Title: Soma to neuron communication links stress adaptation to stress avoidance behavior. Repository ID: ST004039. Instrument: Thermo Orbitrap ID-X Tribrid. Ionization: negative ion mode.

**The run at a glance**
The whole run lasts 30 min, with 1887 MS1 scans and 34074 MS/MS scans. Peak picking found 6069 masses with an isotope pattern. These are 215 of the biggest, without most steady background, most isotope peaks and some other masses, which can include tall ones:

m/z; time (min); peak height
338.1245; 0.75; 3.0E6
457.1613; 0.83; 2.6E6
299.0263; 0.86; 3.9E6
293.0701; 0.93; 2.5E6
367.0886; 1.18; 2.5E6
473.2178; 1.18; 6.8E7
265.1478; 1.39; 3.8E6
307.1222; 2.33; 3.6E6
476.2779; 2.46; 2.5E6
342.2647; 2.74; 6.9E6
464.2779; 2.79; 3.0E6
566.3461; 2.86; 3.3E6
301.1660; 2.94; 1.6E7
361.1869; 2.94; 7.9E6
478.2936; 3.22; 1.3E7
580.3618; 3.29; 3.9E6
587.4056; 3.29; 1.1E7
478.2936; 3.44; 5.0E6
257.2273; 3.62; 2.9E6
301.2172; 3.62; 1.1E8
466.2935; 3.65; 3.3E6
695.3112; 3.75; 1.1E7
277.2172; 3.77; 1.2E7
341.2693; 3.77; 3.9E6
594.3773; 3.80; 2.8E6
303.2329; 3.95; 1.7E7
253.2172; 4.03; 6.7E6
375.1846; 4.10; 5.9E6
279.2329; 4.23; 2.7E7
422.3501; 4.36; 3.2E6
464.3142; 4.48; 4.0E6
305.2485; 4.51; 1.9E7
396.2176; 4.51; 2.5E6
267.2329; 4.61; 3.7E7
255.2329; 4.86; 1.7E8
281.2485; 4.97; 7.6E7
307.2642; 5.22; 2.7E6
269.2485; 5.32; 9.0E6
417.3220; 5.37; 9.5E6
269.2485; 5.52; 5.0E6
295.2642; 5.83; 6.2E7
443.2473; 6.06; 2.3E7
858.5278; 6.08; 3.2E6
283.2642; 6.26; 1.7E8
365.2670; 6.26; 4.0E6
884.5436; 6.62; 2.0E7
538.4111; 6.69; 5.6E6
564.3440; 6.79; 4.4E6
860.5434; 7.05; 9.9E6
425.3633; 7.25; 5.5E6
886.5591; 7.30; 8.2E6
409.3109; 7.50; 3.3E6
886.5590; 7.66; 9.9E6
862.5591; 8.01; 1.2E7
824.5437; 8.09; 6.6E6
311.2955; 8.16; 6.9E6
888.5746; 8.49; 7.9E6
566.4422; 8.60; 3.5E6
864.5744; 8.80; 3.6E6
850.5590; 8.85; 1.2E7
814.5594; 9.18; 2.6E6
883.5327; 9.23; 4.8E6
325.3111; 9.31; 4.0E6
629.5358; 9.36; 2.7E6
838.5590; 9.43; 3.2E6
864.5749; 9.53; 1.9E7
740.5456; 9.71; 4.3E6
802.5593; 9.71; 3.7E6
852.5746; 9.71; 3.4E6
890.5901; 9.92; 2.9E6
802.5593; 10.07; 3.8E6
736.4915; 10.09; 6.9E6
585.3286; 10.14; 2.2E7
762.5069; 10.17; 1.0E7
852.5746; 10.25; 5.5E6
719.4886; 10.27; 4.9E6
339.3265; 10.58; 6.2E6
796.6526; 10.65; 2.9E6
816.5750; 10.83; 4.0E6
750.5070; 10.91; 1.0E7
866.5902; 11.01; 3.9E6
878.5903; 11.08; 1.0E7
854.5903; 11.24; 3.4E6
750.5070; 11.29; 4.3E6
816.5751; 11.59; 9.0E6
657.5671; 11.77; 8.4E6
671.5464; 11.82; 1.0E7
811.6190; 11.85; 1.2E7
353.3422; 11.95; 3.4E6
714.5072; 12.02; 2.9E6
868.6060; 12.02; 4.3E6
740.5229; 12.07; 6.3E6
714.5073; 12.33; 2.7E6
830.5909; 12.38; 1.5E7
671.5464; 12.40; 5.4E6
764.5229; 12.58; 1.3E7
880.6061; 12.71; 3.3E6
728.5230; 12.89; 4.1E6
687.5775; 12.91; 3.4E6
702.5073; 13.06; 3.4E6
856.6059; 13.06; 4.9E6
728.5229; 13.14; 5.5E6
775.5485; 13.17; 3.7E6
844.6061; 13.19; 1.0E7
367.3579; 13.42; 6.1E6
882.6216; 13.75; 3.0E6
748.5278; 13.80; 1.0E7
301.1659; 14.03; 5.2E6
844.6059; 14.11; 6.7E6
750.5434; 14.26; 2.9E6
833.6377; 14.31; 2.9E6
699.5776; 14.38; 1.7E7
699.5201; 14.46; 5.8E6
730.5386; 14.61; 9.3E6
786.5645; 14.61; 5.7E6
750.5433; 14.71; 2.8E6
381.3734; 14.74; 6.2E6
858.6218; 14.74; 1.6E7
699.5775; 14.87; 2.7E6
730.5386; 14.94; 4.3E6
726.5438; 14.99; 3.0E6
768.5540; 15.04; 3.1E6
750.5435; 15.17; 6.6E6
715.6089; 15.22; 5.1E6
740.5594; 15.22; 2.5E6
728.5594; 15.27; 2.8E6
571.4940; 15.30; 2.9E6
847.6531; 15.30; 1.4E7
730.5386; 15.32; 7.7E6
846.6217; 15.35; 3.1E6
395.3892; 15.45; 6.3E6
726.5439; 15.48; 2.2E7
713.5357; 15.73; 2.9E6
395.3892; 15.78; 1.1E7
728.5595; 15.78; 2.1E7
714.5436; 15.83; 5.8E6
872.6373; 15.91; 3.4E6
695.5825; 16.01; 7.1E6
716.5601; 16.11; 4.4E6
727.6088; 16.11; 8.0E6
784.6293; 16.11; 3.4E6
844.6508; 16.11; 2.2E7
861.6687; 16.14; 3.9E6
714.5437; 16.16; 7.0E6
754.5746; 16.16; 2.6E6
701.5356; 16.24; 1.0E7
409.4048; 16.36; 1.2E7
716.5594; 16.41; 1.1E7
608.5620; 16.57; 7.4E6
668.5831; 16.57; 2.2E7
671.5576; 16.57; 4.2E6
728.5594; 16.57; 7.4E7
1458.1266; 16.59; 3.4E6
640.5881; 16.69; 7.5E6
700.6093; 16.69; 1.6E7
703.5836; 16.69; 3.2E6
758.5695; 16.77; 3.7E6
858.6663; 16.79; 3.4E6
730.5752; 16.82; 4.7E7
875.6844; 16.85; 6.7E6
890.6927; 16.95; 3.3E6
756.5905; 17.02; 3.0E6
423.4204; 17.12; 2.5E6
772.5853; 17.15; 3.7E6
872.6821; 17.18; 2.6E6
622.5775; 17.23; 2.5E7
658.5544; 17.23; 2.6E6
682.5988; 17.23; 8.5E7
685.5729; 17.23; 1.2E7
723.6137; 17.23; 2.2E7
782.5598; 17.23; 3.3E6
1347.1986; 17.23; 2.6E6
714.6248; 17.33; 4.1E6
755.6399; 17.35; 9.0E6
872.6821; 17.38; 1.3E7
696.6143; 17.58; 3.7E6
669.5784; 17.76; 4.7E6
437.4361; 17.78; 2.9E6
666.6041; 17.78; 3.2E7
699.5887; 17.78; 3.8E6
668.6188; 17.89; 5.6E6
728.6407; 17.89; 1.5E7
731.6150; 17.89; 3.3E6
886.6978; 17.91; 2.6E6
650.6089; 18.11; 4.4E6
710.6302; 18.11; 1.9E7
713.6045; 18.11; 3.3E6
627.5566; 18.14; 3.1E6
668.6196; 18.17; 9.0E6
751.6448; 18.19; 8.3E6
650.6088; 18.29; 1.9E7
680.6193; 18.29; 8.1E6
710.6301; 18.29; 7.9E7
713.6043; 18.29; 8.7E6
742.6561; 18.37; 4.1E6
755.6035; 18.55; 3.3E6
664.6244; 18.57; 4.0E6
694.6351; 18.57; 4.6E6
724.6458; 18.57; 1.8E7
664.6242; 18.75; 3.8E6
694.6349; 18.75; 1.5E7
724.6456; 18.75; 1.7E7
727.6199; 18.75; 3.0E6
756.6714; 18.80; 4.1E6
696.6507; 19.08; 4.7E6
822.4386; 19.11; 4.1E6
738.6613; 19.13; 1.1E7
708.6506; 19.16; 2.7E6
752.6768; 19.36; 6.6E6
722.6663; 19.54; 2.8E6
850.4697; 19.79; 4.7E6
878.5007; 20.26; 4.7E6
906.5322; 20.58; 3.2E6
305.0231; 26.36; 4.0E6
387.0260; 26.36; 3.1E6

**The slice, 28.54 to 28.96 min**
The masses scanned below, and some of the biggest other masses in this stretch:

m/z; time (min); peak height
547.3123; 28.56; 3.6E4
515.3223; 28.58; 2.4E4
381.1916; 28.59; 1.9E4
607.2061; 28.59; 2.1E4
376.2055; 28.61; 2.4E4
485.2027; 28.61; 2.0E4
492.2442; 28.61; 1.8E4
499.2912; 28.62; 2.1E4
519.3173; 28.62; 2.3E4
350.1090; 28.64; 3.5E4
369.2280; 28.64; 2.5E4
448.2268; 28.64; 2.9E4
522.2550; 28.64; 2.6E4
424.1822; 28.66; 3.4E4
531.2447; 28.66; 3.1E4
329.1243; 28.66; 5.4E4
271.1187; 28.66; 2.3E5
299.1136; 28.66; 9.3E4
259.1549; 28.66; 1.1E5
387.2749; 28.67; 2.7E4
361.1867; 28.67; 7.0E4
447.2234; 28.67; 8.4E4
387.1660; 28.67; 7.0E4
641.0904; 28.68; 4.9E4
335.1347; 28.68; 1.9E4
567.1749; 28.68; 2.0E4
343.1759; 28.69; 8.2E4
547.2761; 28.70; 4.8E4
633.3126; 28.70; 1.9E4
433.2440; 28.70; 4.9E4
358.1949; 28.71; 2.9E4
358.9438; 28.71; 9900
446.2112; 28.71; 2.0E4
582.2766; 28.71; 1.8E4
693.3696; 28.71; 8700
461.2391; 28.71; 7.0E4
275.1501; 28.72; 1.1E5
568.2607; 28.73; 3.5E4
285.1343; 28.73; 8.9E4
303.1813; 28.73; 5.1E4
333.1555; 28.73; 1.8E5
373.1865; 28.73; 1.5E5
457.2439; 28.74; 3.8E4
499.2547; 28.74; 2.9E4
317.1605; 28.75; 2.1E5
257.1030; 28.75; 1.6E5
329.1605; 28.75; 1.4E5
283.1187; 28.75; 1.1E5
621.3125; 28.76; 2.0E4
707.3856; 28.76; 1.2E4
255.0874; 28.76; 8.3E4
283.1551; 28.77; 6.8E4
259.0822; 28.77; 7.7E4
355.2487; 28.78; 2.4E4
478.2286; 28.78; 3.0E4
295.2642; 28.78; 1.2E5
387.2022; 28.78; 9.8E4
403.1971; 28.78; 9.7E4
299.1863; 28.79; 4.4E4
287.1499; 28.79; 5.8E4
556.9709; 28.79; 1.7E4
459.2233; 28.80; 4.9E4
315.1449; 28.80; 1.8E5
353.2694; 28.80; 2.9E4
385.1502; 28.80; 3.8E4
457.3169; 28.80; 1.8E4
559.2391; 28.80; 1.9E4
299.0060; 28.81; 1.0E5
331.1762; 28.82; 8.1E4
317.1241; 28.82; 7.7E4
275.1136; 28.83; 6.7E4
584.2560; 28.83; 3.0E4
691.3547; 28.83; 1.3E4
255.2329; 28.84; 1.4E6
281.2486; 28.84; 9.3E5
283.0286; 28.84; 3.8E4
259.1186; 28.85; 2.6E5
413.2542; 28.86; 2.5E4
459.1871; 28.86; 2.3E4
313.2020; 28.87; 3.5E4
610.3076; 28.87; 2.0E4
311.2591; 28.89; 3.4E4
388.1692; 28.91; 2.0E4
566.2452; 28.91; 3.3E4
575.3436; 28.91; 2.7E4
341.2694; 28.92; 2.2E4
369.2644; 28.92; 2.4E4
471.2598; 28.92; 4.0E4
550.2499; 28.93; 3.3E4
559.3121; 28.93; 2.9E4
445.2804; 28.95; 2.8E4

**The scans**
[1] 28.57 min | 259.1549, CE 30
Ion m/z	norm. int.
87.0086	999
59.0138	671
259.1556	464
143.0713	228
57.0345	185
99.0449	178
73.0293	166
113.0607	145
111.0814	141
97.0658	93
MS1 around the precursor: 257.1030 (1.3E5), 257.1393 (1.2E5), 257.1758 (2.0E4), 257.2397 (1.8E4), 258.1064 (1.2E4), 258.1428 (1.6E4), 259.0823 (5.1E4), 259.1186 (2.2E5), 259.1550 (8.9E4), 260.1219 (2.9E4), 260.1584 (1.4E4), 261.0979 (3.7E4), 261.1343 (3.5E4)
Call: Ion formula C13H23O5-; adduct and structure open.
Peak formulas, by exact mass: m/z 57.0345 C3H5O-; m/z 59.0138 C2H3O2-; m/z 73.0293 C3H5O2-; m/z 87.0086 C3H3O3-; m/z 97.0658 C6H9O-; m/z 99.0449 C5H7O2-; m/z 111.0814 C7H11O-; m/z 113.0607 C6H9O2-; m/z 143.0713 C7H11O3-; m/z 259.1556 C13H23O5- (precursor)

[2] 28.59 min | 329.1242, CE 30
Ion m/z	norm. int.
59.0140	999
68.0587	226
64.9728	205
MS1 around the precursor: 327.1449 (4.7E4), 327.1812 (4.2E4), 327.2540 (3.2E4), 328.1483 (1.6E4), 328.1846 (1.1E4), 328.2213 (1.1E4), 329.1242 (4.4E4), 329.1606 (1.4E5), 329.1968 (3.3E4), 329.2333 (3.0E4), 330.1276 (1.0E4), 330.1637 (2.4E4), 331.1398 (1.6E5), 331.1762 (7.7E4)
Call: Ion formula C15H21O8-; adduct and structure open. A better scan would help confirm this. The spectrum may be mixed.
Peak formulas, by exact mass: m/z 59.0140 C2H3O2-

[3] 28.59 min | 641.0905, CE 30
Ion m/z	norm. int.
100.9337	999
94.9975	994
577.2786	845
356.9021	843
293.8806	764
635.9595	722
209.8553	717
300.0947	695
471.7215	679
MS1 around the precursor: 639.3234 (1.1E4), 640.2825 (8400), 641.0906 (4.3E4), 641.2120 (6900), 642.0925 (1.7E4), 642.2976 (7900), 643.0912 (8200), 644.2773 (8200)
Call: Likely inorganic or metal-containing ion.

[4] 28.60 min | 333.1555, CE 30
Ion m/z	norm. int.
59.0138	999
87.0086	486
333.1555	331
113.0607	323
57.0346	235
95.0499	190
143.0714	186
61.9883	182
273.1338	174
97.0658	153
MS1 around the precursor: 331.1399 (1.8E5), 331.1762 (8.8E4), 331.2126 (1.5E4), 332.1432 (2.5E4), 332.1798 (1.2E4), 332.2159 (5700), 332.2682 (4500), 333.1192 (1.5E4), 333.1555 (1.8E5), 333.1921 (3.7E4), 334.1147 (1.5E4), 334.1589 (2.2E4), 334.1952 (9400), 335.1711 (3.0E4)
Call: Ion formula C15H25O8-; adduct and structure open.
Peak formulas, by exact mass: m/z 57.0346 C3H5O-; m/z 59.0138 C2H3O2-; m/z 87.0086 C3H3O3-; m/z 95.0499 C6H7O-; m/z 97.0658 C6H9O-; m/z 113.0607 C6H9O2-; m/z 143.0714 C7H11O3-; m/z 273.1338 C13H21O6-; m/z 333.1555 C15H25O8- (precursor)

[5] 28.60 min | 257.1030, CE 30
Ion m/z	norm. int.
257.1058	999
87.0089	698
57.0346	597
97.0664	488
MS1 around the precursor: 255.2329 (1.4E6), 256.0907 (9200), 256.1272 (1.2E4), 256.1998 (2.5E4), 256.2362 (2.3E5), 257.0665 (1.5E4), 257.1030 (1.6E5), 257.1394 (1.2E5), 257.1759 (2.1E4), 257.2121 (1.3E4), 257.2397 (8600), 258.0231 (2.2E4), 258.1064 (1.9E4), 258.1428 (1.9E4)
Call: Ion formula C12H17O6-; adduct and structure open.
Peak formulas, by exact mass: m/z 57.0346 C3H5O-; m/z 87.0089 C3H3O3-; m/z 97.0664 C6H9O-; m/z 257.1058 C12H17O6- (precursor)

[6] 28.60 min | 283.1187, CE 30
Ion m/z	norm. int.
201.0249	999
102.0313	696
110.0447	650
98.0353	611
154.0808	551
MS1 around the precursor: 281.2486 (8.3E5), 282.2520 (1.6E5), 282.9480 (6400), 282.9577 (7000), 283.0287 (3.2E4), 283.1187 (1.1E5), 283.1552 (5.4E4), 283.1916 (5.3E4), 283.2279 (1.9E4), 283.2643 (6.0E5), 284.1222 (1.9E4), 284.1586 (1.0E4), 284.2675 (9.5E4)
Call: Ion formula probably C14H19O6-. A better scan would help confirm this. The spectrum may be mixed.

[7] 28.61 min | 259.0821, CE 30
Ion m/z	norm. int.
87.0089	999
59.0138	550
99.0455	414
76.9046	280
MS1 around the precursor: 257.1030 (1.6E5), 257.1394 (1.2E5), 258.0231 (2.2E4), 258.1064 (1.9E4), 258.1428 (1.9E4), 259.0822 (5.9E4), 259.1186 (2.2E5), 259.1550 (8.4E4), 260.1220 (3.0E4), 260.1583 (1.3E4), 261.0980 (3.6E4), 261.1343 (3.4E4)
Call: C11H15O7-; most likely C11H16O7 as [M-H]-. No structure assigned. The spectrum may be mixed.
Ranked candidates for C11H16O7 [M-H]-: 5% CC(=O)C1(O)OC(C)C(O)(C(C)=O)C1(O)C(C)=O; 5% CC(=O)OC1C(C)OC(O)(C(C)=O)C1(O)C(C)=O; 5% 5,5-diacetyl-2,3,4-trihydroxy-6-oxoheptanal, CC(=O)C(C(C)=O)(C(C)=O)C(O)C(O)C(O)C=O; 85% none of these
Peak formulas, by exact mass: m/z 59.0138 C2H3O2-; m/z 87.0089 C3H3O3-; m/z 99.0455 C5H7O2-

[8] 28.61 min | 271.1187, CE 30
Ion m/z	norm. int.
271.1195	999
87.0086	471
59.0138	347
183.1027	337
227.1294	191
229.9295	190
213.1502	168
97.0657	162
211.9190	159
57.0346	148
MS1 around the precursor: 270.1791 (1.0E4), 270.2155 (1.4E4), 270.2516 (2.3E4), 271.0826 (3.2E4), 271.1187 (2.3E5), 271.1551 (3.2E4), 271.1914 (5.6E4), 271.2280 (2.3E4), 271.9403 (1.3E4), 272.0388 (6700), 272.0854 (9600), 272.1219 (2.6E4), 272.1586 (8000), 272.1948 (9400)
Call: Ion formula C13H19O6-; adduct and structure open.
Peak formulas, by exact mass: m/z 57.0346 C3H5O-; m/z 59.0138 C2H3O2-; m/z 87.0086 C3H3O3-; m/z 97.0657 C6H9O-; m/z 183.1027 C10H15O3-; m/z 227.1294 C12H19O4-; m/z 271.1195 C13H19O6- (precursor)

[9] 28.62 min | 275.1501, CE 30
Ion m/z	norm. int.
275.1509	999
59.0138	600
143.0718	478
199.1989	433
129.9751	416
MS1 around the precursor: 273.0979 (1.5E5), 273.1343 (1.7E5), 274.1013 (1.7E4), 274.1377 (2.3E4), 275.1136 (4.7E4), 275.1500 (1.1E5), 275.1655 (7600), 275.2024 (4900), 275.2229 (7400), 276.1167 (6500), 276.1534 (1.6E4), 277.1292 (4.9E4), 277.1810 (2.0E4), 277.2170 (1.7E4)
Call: Ion formula probably C13H23O6-.
Peak formulas, by exact mass: m/z 59.0138 C2H3O2-; m/z 143.0718 C7H11O3-; m/z 275.1509 C13H23O6- (precursor)

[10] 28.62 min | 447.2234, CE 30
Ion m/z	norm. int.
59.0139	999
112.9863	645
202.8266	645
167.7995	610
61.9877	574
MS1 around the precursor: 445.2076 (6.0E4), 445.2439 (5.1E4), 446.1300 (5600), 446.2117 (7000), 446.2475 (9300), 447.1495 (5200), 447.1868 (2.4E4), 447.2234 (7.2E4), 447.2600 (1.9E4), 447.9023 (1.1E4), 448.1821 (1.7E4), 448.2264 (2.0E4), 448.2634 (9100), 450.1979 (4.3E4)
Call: Ion formula probably C21H35O10-. A better scan would help confirm this. Some main peaks are unassigned, so the spectrum may be mixed.

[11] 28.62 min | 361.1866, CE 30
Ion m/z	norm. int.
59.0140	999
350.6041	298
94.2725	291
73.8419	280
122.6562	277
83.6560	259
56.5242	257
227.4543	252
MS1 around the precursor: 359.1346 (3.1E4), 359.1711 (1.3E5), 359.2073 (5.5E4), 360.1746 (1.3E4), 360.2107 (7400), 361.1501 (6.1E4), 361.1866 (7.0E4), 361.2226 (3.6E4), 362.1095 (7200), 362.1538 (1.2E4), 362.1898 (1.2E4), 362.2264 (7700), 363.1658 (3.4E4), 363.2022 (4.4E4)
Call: Ion formula probably C17H29O8-. A better scan would help confirm this. Some main peaks are unassigned, so the spectrum may be mixed. The spectrum may be mixed.

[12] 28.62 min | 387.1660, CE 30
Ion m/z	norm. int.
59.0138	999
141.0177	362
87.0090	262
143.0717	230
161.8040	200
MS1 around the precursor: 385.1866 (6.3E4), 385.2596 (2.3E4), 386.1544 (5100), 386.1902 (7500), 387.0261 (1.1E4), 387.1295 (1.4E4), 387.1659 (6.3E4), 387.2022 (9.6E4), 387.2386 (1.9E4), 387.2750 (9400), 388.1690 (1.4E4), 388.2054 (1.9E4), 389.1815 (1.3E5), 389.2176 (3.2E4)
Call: Ion formula probably C18H27O9-. The spectrum may be mixed.
Peak formulas, by exact mass: m/z 59.0138 C2H3O2-; m/z 87.0090 C3H3O3-; m/z 143.0717 C7H11O3-

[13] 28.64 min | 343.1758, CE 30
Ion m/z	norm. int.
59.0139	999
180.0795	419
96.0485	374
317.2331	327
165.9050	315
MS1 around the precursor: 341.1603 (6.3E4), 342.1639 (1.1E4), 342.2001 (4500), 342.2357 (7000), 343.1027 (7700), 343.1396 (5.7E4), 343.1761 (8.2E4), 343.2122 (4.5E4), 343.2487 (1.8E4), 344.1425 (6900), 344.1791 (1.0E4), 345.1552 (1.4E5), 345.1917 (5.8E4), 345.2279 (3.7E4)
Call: Ion formula C17H27O7-; adduct and structure open.
Peak formulas, by exact mass: m/z 59.0139 C2H3O2-; m/z 180.0795 C10H12O3-•

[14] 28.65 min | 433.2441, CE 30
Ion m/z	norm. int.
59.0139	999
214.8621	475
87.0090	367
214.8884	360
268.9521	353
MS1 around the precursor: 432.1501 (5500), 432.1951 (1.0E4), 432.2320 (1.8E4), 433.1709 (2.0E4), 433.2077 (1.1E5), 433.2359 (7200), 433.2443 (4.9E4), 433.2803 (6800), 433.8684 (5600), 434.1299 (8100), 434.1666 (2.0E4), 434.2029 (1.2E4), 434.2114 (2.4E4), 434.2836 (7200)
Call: Ion formula C21H37O9-; adduct and structure open. Another ion of the same compound would help confirm this.
Peak formulas, by exact mass: m/z 59.0139 C2H3O2-; m/z 87.0090 C3H3O3-

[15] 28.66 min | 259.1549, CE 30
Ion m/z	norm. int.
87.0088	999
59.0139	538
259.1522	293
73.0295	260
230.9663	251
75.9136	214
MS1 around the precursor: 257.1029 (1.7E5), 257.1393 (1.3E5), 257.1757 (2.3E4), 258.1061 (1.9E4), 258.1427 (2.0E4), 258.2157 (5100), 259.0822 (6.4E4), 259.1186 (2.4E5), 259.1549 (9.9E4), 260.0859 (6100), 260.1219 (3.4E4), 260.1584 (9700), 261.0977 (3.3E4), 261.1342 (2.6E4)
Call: Ion formula C13H23O5-; adduct and structure open.
Peak formulas, by exact mass: m/z 59.0139 C2H3O2-; m/z 73.0295 C3H5O2-; m/z 87.0088 C3H3O3-; m/z 259.1522 C13H23O5- (precursor)

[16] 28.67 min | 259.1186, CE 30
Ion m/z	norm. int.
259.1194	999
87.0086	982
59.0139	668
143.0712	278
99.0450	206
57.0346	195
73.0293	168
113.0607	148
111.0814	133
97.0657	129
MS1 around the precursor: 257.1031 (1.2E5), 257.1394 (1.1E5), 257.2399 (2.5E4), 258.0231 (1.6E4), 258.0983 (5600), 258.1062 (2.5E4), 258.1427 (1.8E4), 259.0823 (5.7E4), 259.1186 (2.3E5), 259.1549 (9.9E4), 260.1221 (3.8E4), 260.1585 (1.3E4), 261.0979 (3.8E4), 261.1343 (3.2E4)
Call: Ion formula C12H19O6-; adduct and structure open.
Peak formulas, by exact mass: m/z 57.0346 C3H5O-; m/z 59.0139 C2H3O2-; m/z 73.0293 C3H5O2-; m/z 87.0086 C3H3O3-; m/z 97.0657 C6H9O-; m/z 99.0450 C5H7O2-; m/z 111.0814 C7H11O-; m/z 113.0607 C6H9O2-; m/z 143.0712 C7H11O3-; m/z 259.1194 C12H19O6- (precursor)

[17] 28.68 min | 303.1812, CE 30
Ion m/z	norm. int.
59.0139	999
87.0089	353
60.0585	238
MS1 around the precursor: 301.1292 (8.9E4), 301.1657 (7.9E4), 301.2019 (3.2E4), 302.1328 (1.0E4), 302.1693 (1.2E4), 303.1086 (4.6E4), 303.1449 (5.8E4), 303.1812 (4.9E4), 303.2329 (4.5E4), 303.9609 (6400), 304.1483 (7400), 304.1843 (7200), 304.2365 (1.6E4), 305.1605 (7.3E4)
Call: Ion formula C15H27O6-; adduct and structure open.
Peak formulas, by exact mass: m/z 59.0139 C2H3O2-; m/z 87.0089 C3H3O3-

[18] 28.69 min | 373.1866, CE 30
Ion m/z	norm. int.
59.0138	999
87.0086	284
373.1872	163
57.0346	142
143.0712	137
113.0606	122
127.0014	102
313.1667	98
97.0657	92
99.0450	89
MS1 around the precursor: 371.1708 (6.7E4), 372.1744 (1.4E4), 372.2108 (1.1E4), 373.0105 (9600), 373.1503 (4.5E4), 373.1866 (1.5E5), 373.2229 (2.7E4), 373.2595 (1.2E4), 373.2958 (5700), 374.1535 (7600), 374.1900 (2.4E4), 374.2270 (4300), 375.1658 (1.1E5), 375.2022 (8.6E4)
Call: Ion formula C18H29O8-; adduct and structure open.
Peak formulas, by exact mass: m/z 57.0346 C3H5O-; m/z 59.0138 C2H3O2-; m/z 87.0086 C3H3O3-; m/z 97.0657 C6H9O-; m/z 99.0450 C5H7O2-; m/z 113.0606 C6H9O2-; m/z 143.0712 C7H11O3-; m/z 373.1872 C18H29O8- (precursor)

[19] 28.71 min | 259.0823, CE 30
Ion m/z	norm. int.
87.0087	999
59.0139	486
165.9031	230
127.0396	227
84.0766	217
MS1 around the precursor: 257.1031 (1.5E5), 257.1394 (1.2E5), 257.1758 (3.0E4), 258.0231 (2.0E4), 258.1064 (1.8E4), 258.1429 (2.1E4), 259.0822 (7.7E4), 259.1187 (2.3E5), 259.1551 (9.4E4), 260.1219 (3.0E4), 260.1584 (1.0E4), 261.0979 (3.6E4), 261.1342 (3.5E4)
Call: Ion formula probably C11H15O7-. The spectrum may be mixed.
Ranked candidates for C11H16O7 [M-H]-: 18% methyl 4,6-diacetyloxyoxane-2-carboxylate, COC(=O)C1CC(OC(C)=O)CC(OC(C)=O)O1; 8% CC(=O)OC1C(C)OC(O)(C(C)=O)C1(O)C(C)=O; 74% none of these
Peak formulas, by exact mass: m/z 59.0139 C2H3O2-; m/z 87.0087 C3H3O3-; m/z 127.0396 C6H7O3-

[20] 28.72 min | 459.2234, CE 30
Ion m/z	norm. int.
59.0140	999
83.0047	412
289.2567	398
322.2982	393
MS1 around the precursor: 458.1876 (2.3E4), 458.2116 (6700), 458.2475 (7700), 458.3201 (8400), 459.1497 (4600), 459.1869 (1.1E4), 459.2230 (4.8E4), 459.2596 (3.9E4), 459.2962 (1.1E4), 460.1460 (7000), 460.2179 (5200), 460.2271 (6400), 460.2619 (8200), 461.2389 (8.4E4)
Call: Ion formula probably C22H35O10-. A better scan would help confirm this. Some main peaks are unassigned, so the spectrum may be mixed. The spectrum may be mixed.

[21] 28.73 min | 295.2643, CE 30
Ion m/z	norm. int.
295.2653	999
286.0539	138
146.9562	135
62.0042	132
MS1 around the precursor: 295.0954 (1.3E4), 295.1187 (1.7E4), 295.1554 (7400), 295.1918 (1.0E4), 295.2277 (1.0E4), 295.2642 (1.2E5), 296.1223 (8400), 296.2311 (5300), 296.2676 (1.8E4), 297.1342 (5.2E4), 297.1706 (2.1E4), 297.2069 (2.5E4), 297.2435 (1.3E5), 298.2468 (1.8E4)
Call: Ion formula probably C19H35O2-. A better scan would help confirm this.

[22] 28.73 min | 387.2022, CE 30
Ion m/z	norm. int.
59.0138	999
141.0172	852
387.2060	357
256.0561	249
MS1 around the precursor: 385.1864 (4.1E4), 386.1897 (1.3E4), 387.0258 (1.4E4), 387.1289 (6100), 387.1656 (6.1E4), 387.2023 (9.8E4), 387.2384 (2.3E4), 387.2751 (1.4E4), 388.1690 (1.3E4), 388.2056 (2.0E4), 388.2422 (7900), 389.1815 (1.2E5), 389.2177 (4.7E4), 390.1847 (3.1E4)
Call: Ion formula probably C19H31O8-. A better scan would help confirm this. The spectrum may be mixed.

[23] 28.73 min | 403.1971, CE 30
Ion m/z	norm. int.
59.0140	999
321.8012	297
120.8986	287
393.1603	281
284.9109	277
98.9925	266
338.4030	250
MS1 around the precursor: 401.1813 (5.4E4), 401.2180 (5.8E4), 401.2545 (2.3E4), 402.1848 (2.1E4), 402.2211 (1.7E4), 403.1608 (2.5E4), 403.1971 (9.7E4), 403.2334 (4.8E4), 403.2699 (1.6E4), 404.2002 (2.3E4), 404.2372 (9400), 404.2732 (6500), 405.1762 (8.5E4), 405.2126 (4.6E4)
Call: Ion formula C19H31O9-; adduct and structure open. A better scan would help confirm this. Some main peaks are unassigned, so the spectrum may be mixed.

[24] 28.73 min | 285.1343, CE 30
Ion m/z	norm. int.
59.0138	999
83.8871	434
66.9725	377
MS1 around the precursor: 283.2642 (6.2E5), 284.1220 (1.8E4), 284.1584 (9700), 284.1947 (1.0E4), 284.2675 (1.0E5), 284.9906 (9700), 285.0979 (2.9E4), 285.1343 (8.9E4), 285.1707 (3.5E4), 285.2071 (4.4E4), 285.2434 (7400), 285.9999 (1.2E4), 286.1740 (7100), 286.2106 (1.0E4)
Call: Ion formula C14H21O6-; adduct and structure open. A better scan would help confirm this. The spectrum may be mixed.
Peak formulas, by exact mass: m/z 59.0138 C2H3O2-

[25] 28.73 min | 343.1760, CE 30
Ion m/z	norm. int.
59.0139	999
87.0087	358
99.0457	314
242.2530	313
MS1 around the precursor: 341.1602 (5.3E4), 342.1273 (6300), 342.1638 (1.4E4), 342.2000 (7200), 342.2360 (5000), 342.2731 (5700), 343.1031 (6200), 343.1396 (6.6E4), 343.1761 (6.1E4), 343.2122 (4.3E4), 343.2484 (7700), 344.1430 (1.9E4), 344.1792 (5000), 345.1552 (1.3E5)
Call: Ion formula probably C17H27O7-. The spectrum may be mixed.
Peak formulas, by exact mass: m/z 59.0139 C2H3O2-; m/z 87.0087 C3H3O3-; m/z 99.0457 C5H7O2-

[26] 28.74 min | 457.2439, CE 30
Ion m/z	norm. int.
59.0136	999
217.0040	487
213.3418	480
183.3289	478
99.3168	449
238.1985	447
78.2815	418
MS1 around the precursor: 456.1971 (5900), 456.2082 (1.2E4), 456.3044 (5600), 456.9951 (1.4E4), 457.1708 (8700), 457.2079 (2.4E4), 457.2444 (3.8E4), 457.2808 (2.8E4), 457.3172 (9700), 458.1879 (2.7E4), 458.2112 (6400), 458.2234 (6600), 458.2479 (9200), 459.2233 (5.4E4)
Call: Ion formula probably C23H37O9-. Some main peaks are unassigned, so the spectrum may be mixed. The spectrum may be mixed.

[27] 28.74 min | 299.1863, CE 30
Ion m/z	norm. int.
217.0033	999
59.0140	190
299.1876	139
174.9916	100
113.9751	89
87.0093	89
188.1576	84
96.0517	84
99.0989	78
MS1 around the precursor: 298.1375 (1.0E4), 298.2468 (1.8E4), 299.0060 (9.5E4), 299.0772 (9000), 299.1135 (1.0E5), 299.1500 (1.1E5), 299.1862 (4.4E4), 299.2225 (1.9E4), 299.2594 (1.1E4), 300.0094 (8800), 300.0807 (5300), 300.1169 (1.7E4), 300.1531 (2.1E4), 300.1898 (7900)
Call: Ion formula probably C16H27O5-. Another ion of the same compound would help confirm this. Some main peaks are unassigned, so the spectrum may be mixed. The spectrum may be mixed.

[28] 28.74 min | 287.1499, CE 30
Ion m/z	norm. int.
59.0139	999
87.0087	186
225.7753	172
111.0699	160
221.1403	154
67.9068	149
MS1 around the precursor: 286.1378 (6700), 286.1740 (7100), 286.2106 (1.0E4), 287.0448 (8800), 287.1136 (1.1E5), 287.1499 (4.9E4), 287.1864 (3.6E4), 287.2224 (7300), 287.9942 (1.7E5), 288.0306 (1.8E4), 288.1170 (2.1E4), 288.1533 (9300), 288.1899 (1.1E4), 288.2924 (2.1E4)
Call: Ion formula probably C14H23O6-. The spectrum may be mixed.
Peak formulas, by exact mass: m/z 59.0139 C2H3O2-; m/z 87.0087 C3H3O3-; m/z 221.1403 C10H21O5-

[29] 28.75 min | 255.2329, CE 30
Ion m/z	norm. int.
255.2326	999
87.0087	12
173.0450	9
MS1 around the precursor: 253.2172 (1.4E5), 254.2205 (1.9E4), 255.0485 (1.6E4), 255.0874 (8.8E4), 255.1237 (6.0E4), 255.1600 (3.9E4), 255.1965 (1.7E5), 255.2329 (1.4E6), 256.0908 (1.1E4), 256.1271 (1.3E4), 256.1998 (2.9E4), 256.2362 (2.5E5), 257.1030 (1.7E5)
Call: Ion formula probably C16H31O2-. A better scan would help confirm this.

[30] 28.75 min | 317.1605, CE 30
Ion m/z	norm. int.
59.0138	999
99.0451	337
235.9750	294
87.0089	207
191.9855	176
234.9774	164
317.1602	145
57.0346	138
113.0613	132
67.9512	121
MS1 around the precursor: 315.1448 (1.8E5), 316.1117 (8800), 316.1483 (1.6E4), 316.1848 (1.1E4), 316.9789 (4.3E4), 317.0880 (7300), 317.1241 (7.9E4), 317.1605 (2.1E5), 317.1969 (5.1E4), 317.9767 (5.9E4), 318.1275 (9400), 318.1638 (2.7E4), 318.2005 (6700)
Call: Ion formula probably C15H25O7-.
Peak formulas, by exact mass: m/z 57.0346 C3H5O-; m/z 59.0138 C2H3O2-; m/z 87.0089 C3H3O3-; m/z 99.0451 C5H7O2-; m/z 113.0613 C6H9O2-; m/z 317.1602 C15H25O7- (precursor)

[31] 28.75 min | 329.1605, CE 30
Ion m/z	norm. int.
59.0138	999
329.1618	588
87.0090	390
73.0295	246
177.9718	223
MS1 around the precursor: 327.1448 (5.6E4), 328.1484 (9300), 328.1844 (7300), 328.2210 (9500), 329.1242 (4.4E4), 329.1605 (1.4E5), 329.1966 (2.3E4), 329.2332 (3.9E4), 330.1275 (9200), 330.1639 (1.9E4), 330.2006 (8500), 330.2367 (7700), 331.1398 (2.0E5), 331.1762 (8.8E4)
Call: Ion formula probably C16H25O7-.
Peak formulas, by exact mass: m/z 59.0138 C2H3O2-; m/z 73.0295 C3H5O2-; m/z 87.0090 C3H3O3-; m/z 329.1618 C16H25O7- (precursor)

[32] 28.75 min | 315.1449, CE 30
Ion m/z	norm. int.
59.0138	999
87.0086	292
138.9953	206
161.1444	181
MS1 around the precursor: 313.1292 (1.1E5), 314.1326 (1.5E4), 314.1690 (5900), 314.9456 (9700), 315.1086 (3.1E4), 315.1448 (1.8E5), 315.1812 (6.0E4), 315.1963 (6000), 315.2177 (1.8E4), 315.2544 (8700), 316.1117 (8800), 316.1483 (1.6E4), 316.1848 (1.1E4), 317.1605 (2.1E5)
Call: Ion formula C15H23O7-; adduct and structure open. A better scan would help confirm this.
Peak formulas, by exact mass: m/z 59.0138 C2H3O2-; m/z 87.0086 C3H3O3-

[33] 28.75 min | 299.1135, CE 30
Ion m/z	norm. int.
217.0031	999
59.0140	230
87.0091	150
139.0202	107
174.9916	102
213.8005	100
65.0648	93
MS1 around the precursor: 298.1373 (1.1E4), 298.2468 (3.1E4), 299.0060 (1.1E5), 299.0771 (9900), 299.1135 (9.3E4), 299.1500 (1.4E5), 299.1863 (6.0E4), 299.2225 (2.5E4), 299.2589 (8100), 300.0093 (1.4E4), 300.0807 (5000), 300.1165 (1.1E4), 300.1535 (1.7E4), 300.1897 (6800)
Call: Ion formula probably C14H19O7-. Another ion of the same compound would help confirm this. Some main peaks are unassigned, so the spectrum may be mixed. The spectrum may be mixed.

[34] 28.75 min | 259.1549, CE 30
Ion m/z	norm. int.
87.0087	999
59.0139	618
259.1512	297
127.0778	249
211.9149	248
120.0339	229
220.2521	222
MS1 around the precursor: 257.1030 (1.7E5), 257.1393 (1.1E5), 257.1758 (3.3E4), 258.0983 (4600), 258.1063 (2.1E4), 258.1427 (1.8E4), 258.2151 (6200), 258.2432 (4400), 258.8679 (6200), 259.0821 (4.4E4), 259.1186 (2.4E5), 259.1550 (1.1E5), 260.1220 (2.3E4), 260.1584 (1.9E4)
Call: Ion formula C13H23O5-; adduct and structure open. A better scan would help confirm this. The spectrum may be mixed.
Peak formulas, by exact mass: m/z 59.0139 C2H3O2-; m/z 87.0087 C3H3O3-

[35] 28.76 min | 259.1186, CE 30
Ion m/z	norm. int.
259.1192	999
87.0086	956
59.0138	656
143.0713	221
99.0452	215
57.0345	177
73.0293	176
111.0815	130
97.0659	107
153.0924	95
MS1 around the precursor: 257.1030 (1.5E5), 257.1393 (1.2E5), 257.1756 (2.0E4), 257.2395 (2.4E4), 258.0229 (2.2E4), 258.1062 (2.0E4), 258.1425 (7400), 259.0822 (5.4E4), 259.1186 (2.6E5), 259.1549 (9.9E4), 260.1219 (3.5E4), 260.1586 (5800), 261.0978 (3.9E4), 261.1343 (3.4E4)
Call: Ion formula C12H19O6-; adduct and structure open.
Peak formulas, by exact mass: m/z 57.0345 C3H5O-; m/z 59.0138 C2H3O2-; m/z 73.0293 C3H5O2-; m/z 87.0086 C3H3O3-; m/z 97.0659 C6H9O-; m/z 99.0452 C5H7O2-; m/z 111.0815 C7H11O-; m/z 143.0713 C7H11O3-; m/z 153.0924 C9H13O2-; m/z 259.1192 C12H19O6- (precursor)

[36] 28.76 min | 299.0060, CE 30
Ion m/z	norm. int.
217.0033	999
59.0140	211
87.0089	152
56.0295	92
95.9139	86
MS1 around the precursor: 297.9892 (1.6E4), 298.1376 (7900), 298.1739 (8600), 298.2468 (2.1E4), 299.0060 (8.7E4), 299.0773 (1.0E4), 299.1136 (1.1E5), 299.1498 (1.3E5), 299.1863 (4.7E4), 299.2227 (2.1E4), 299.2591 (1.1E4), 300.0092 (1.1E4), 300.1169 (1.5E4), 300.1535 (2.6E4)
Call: Unknown. The spectrum may be mixed.

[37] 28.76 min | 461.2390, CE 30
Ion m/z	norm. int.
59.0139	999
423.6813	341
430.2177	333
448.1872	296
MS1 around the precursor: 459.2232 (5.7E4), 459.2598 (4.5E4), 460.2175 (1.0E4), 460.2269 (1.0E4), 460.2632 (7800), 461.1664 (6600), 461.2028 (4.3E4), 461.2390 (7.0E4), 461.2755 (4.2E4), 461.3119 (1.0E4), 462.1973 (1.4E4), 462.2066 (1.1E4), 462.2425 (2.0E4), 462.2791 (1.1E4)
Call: Ion formula C22H37O10-; adduct and structure open. A better scan would help confirm this. The spectrum may be mixed.
Peak formulas, by exact mass: m/z 59.0139 C2H3O2-

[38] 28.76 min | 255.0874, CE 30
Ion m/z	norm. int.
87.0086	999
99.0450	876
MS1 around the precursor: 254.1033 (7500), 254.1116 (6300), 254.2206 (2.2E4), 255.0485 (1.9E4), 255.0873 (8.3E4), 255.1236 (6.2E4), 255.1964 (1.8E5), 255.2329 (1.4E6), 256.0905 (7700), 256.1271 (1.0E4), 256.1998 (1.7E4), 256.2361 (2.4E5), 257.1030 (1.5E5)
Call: Ion formula probably C12H15O6-. A better scan would help confirm this. The spectrum may be mixed.
Peak formulas, by exact mass: m/z 87.0086 C3H3O3-; m/z 99.0450 C5H7O2-

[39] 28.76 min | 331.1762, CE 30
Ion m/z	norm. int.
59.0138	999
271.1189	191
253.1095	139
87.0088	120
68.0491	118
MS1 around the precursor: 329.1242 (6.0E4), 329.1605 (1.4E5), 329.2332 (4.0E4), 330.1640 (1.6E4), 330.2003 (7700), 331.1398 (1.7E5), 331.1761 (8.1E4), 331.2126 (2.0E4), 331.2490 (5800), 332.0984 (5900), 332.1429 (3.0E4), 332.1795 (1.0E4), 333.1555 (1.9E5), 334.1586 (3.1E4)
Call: Ion formula C16H27O7-; adduct and structure open. A better scan would help confirm this. The spectrum may be mixed.
Peak formulas, by exact mass: m/z 59.0138 C2H3O2-; m/z 87.0088 C3H3O3-; m/z 271.1189 C13H19O6-

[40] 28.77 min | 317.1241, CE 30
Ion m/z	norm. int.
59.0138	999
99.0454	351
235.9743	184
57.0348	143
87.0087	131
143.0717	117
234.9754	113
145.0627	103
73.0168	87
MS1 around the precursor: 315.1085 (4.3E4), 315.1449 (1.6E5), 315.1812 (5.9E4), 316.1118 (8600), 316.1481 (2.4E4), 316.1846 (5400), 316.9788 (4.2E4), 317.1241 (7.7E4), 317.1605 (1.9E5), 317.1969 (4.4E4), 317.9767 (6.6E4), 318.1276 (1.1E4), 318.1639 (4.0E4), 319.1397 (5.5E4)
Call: Ion formula probably C14H21O8-. Another ion of the same compound would help confirm this. The spectrum may be mixed.
Peak formulas, by exact mass: m/z 57.0348 C3H5O-; m/z 59.0138 C2H3O2-; m/z 87.0087 C3H3O3-; m/z 99.0454 C5H7O2-; m/z 143.0717 C7H11O3-

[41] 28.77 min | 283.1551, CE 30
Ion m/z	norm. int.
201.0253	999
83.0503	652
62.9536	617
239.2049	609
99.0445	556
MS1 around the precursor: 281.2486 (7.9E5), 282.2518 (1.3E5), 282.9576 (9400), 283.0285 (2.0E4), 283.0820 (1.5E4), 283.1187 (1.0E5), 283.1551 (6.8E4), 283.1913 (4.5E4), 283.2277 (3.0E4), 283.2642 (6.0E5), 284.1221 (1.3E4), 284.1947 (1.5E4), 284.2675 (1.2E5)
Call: Ion formula probably C15H23O5-. A better scan would help confirm this. The spectrum may be mixed.

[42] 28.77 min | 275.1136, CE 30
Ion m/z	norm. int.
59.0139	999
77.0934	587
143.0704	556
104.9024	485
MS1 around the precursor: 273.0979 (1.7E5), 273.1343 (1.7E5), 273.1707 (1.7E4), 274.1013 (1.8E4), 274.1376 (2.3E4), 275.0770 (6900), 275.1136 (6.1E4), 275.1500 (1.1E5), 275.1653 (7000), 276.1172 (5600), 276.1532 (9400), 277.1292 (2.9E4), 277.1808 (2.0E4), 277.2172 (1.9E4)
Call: Ion formula probably C12H19O7-. The spectrum may be mixed.
Peak formulas, by exact mass: m/z 59.0139 C2H3O2-; m/z 143.0704 C7H11O3-

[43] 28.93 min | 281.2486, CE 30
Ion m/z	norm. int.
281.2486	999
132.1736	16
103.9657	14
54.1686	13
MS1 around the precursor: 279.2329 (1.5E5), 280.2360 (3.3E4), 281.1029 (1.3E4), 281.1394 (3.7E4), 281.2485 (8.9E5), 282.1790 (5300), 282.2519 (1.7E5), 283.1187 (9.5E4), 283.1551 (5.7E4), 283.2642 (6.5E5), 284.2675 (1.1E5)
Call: Ion formula probably C18H33O2-. Another ion of the same compound would help confirm this.

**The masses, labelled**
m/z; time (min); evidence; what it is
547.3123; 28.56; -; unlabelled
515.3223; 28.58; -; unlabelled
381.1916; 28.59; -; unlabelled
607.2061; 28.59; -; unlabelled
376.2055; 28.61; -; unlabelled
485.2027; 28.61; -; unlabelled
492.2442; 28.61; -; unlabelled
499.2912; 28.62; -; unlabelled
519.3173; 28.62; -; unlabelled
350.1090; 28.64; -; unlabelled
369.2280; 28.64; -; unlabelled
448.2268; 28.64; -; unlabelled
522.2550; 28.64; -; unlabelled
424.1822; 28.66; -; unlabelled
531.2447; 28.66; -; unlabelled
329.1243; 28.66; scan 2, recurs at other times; probably C15H21O8- (the spectrum may be mixed) (perhaps background, or a peak's tail)
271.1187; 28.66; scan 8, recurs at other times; C13H19O6- (perhaps background, or a peak's tail)
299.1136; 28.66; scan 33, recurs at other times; tentatively C14H19O7- (the spectrum may be mixed) (perhaps background, or a peak's tail)
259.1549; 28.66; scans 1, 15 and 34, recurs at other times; C13H23O5- (perhaps background, or a peak's tail)
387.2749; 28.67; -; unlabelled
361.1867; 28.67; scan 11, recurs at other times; tentatively C17H29O8- (the spectrum may be mixed) (perhaps background, or a peak's tail)
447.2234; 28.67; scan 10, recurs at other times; tentatively C21H35O10- (the spectrum may be mixed) (perhaps background, or a peak's tail)
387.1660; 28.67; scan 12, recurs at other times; tentatively C18H27O9- (the spectrum may be mixed) (perhaps background, or a peak's tail)
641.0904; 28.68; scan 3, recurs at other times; probably an inorganic or metal-containing ion (perhaps background, or a peak's tail)
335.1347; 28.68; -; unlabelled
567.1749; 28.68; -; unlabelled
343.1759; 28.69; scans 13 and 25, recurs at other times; C17H27O7- (perhaps background, or a peak's tail)
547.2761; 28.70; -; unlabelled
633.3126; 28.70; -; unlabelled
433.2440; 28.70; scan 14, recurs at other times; probably C21H37O9- (perhaps background, or a peak's tail)
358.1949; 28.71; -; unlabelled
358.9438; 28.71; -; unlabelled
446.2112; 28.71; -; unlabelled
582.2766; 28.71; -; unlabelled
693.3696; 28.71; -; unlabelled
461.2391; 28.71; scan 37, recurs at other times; probably C22H37O10- (the spectrum may be mixed) (perhaps background, or a peak's tail)
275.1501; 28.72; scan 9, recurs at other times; tentatively C13H23O6- (perhaps background, or a peak's tail)
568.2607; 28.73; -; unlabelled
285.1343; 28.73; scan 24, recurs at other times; probably C14H21O6- (the spectrum may be mixed) (perhaps background, or a peak's tail)
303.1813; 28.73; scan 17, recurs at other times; C15H27O6- (perhaps background, or a peak's tail)
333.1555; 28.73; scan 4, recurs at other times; C15H25O8- (perhaps background, or a peak's tail)
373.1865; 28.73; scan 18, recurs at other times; C18H29O8- (perhaps background, or a peak's tail)
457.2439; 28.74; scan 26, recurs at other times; tentatively C23H37O9- (the spectrum may be mixed) (perhaps background, or a peak's tail)
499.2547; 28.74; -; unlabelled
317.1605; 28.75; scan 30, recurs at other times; tentatively C15H25O7- (perhaps background, or a peak's tail)
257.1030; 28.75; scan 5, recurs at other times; C12H17O6- (perhaps background, or a peak's tail)
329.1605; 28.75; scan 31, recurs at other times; tentatively C16H25O7- (perhaps background, or a peak's tail)
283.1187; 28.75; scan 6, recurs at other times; tentatively C14H19O6- (the spectrum may be mixed) (perhaps background, or a peak's tail)
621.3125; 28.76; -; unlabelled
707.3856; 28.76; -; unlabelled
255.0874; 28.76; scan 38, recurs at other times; tentatively C12H15O6- (the spectrum may be mixed) (perhaps background, or a peak's tail)
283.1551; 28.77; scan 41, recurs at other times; tentatively C15H23O5- (the spectrum may be mixed) (perhaps background, or a peak's tail)
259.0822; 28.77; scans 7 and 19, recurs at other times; probably C11H16O7 [M-H]- (the spectrum may be mixed) (perhaps background, or a peak's tail)
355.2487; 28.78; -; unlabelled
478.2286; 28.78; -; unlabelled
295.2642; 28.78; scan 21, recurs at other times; tentatively C19H35O2- (perhaps background, or a peak's tail)
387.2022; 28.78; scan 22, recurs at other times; tentatively C19H31O8- (the spectrum may be mixed) (perhaps background, or a peak's tail)
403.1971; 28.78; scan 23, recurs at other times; probably C19H31O9- (the spectrum may be mixed) (perhaps background, or a peak's tail)
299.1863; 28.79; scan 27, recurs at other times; tentatively C16H27O5- (the spectrum may be mixed) (perhaps background, or a peak's tail)
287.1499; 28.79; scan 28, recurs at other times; tentatively C14H23O6- (the spectrum may be mixed) (perhaps background, or a peak's tail)
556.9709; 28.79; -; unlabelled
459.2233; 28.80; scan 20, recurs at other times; tentatively C22H35O10- (the spectrum may be mixed) (perhaps background, or a peak's tail)
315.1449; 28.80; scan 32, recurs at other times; probably C15H23O7- (perhaps background, or a peak's tail)
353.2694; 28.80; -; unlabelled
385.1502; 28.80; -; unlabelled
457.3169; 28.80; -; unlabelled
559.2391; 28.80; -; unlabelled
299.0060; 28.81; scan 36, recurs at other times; unlabelled (perhaps background, or a peak's tail)
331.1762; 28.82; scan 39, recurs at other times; probably C16H27O7- (the spectrum may be mixed) (perhaps background, or a peak's tail)
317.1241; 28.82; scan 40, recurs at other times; tentatively C14H21O8- (the spectrum may be mixed) (perhaps background, or a peak's tail)
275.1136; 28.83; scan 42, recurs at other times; tentatively C12H19O7- (the spectrum may be mixed) (perhaps background, or a peak's tail)
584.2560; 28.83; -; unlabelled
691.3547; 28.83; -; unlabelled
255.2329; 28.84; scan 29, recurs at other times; tentatively C16H31O2- (perhaps background, or a peak's tail)
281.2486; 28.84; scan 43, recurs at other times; tentatively C18H33O2- (perhaps background, or a peak's tail)
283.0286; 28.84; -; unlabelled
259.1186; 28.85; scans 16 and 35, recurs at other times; C12H19O6- (perhaps background, or a peak's tail)
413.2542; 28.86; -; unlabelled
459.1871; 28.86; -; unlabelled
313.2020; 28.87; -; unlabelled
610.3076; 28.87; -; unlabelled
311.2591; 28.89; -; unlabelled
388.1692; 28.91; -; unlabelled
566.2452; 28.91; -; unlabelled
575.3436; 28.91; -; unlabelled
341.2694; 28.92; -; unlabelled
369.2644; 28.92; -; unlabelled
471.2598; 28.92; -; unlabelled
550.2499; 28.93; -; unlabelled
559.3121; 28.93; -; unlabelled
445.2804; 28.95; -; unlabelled